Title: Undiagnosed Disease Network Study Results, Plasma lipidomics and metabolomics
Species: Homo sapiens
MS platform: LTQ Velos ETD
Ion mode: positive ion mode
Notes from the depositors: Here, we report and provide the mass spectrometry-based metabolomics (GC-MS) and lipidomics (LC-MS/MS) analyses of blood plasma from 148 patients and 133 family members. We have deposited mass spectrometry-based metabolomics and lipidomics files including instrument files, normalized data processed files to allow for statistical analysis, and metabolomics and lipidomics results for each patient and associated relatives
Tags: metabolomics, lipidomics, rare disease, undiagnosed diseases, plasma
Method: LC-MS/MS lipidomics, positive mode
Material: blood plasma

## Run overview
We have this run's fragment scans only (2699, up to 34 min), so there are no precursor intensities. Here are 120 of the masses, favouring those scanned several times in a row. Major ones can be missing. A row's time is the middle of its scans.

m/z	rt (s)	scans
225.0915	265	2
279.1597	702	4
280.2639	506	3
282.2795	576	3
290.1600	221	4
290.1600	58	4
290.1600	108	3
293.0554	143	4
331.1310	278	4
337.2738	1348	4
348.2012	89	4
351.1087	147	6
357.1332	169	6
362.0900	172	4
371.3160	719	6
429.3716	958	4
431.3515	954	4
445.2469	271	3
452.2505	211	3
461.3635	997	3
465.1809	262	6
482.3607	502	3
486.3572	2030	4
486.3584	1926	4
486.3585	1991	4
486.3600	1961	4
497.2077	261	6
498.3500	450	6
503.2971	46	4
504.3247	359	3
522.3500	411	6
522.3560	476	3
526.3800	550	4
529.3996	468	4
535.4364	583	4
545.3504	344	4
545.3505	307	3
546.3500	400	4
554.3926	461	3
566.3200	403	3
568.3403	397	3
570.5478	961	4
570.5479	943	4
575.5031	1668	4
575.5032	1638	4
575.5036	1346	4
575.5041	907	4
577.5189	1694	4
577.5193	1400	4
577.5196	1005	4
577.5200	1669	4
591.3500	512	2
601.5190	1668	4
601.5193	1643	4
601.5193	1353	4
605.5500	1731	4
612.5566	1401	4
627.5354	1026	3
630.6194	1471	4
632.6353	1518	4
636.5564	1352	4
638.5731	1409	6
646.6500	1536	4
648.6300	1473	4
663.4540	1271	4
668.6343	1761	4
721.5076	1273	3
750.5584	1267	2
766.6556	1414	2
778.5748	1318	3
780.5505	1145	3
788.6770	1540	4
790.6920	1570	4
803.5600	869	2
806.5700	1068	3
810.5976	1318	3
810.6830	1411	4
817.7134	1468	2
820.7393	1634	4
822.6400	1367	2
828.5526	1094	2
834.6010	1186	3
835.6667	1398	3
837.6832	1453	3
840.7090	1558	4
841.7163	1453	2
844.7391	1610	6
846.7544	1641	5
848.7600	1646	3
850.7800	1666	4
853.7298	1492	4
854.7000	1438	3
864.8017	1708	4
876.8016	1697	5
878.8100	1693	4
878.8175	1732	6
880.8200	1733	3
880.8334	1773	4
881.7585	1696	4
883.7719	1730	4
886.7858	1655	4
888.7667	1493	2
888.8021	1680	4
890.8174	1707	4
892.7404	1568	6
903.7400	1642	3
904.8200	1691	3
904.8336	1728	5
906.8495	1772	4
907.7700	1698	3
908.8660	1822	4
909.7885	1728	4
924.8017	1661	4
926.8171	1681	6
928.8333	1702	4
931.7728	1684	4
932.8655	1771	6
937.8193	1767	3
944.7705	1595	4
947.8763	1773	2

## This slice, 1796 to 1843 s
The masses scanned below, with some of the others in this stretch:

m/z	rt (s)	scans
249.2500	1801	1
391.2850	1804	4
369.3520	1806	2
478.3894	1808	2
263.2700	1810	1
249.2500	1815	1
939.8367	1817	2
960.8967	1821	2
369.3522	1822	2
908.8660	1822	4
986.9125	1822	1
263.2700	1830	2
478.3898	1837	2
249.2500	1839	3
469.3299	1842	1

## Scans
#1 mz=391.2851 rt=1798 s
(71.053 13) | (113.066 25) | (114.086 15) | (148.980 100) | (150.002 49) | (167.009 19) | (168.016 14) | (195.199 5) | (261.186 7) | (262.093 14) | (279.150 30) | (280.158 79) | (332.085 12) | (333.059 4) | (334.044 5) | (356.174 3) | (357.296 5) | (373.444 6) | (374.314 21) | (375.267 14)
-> Tentative composition C24H39O4+. This scan alone may not settle the call. Much of the strong signal is not assigned to this ion.

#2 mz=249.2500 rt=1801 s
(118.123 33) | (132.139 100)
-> No confident formula. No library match.

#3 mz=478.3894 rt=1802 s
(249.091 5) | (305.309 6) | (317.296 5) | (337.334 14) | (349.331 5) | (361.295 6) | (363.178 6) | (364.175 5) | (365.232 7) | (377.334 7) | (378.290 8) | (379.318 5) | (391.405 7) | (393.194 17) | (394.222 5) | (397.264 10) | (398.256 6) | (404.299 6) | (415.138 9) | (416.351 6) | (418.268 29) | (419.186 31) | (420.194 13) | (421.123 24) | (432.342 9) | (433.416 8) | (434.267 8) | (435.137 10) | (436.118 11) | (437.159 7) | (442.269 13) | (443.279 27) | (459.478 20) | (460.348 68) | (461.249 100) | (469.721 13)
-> Tentative composition C29H52NO4+. This scan alone may not settle the call. Much of the strong signal is not assigned to this ion.

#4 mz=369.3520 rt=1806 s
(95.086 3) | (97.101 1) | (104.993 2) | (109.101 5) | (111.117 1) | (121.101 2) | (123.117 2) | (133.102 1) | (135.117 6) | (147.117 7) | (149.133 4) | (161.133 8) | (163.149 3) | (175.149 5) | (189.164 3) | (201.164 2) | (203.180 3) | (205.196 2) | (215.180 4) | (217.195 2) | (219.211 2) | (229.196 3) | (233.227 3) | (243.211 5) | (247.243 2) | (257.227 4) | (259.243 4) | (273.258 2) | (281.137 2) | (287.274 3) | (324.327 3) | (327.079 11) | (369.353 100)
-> [M+H-H2O]+ of C27H46O; best candidate, uncertain: Cholesterol, CC(C)CCCC(C)C1CCC2C3CC=C4CC(O)CCC4(C)C3CCC12C. (p = 0.59). Class: Steroids and steroid derivatives.
Annotated peaks:
  m/z 369.353 precursor
  m/z 287.274 C21H35+ (C6H10 lost)
  m/z 273.258 C20H33+ (C7H12 lost)
  m/z 259.243 C19H31+
  m/z 257.227 C19H29+
  m/z 247.243 C18H31+
  m/z 243.211 C18H27+
  m/z 233.227 C17H29+
  m/z 229.196 C17H25+
  m/z 219.211 C16H27+
  m/z 217.195 C16H25+
  m/z 215.180 C16H23+
  m/z 205.196 C15H25+
  m/z 203.180 C15H23+
  m/z 201.164 C15H21+
  m/z 189.164 C14H21+
  m/z 175.149 C13H19+
  m/z 163.149 C12H19+
  m/z 161.133 C12H17+
  m/z 149.133 C11H17+
  m/z 147.117 C11H15+
  m/z 135.117 C10H15+
  m/z 133.102 C10H13+
  m/z 123.117 C9H15+
  m/z 121.101 C9H13+
  m/z 111.117 C8H15+
  m/z 109.101 C8H13+
  m/z 97.101 C7H13+
  m/z 95.086 C7H11+
Structure candidates for C27H46O [M+H-H2O]+, most likely first:
  59% Cholesterol, CC(C)CCCC(C)C1CCC2C3CC=C4CC(O)CCC4(C)C3CCC12C
  41% something else

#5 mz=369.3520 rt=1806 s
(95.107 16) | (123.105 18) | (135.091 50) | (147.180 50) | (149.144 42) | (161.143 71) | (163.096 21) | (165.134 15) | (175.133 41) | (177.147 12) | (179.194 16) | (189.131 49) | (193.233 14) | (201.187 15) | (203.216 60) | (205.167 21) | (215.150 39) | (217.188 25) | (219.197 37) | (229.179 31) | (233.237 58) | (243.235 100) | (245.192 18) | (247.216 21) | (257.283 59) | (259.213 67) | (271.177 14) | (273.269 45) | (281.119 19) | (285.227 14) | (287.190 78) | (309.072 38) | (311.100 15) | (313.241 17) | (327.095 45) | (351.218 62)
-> Composition C27H45+; not identified further. This scan alone may not settle the call.

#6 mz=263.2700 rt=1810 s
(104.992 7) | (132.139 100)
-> Tentative composition C14H35N2O2+. (p = 0.74).
Annotated peaks:
  m/z 132.139 C7H18NO+

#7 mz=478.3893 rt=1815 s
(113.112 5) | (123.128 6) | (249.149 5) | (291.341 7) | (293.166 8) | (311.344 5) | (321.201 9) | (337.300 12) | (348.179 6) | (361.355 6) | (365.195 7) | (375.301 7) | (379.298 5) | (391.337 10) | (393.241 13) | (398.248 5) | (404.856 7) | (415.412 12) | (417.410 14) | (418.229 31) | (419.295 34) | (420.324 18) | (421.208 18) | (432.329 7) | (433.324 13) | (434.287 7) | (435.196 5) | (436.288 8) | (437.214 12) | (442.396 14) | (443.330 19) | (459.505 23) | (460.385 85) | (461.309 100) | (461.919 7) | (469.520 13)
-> Tentative composition C29H52NO4+.

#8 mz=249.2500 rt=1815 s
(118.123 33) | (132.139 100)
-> No confident formula. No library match.

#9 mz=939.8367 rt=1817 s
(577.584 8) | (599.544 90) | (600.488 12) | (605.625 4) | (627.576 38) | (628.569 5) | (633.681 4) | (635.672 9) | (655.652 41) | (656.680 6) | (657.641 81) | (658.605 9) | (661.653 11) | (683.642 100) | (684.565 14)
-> Tentative composition C61H111O6+. This scan alone may not settle the call.

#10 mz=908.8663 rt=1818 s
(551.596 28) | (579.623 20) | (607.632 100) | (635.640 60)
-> Tentative composition C57H114NO6+. This scan alone may not settle the call.

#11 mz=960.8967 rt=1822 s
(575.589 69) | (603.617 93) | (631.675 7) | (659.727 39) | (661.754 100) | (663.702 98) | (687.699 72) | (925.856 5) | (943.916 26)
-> Tentative composition C61H118NO6+.

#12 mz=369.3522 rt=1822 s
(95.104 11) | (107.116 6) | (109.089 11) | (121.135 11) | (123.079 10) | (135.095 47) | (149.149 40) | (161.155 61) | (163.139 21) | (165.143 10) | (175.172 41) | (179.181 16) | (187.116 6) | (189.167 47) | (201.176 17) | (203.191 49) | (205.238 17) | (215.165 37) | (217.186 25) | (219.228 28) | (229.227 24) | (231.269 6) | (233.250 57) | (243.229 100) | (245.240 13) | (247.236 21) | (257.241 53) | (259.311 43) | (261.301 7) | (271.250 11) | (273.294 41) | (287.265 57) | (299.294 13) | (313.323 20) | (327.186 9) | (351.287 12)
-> Tentative composition C27H45+. This scan alone may not settle the call. Much of the strong signal is not assigned to this ion.

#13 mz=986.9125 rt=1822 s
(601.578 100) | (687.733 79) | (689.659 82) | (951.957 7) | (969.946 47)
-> Ion C63H120NO6+, likely [M+NH4]+ of C63H116O6; structure open.

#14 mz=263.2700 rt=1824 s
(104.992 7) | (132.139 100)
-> Tentative composition C14H35N2O2+. (p = 0.74).
Annotated peaks:
  m/z 132.139 C7H18NO+

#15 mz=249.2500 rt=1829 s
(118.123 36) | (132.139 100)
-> No confident formula. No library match.

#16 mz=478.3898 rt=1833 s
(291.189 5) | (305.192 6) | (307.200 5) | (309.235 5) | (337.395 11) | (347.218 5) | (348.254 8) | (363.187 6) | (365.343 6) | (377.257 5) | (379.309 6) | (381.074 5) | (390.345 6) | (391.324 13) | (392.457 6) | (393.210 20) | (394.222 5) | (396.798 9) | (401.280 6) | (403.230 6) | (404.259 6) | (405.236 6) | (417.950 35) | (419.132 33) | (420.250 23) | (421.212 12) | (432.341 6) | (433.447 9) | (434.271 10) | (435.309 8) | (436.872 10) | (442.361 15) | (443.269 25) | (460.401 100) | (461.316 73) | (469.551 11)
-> Tentative composition C29H52NO4+. This scan alone may not settle the call. Much of the strong signal is not assigned to this ion.

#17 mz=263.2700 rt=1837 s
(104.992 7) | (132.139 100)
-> Tentative composition C14H35N2O2+. (p = 0.74).
Annotated peaks:
  m/z 132.139 C7H18NO+

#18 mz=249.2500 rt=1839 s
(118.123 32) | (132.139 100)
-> No confident formula. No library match.

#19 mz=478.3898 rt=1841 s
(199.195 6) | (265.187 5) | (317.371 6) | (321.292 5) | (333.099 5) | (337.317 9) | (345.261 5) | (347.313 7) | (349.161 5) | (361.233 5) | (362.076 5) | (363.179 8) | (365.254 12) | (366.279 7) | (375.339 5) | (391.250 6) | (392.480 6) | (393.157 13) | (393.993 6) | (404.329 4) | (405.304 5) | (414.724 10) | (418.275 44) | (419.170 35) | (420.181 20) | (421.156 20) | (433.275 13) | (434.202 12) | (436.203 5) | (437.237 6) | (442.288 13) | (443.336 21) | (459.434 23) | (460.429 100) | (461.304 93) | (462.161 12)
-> Tentative composition C29H52NO4+. Much of the strong signal is not assigned to this ion.

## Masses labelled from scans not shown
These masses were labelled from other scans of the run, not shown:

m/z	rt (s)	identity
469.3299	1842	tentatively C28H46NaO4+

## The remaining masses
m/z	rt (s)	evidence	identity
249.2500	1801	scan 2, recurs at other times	unassigned (perhaps background, or a peak's tail)
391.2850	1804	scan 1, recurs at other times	tentatively C24H39O4+ (the spectrum may be mixed) (perhaps background, or a peak's tail)
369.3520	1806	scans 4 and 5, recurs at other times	tentatively Cholesterol, C27H46O [M+H-H2O]+ (perhaps background, or a peak's tail)
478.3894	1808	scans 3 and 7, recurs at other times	tentatively C29H52NO4+ (the spectrum may be mixed) (perhaps background, or a peak's tail)
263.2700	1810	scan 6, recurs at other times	tentatively C14H35N2O2+ (perhaps background, or a peak's tail)
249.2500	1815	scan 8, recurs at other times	unassigned (perhaps background, or a peak's tail)
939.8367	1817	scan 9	tentatively C61H111O6+
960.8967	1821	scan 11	tentatively C61H118NO6+
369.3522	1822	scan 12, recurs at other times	tentatively C27H45+ (the spectrum may be mixed) (perhaps background, or a peak's tail)
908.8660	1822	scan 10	tentatively C57H114NO6+
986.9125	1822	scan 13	probably C63H116O6 [M+NH4]+
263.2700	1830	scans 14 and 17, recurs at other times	tentatively C14H35N2O2+ (perhaps background, or a peak's tail)
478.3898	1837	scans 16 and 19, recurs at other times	tentatively C29H52NO4+ (the spectrum may be mixed) (perhaps background, or a peak's tail)
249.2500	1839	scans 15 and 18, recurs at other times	unassigned (perhaps background, or a peak's tail)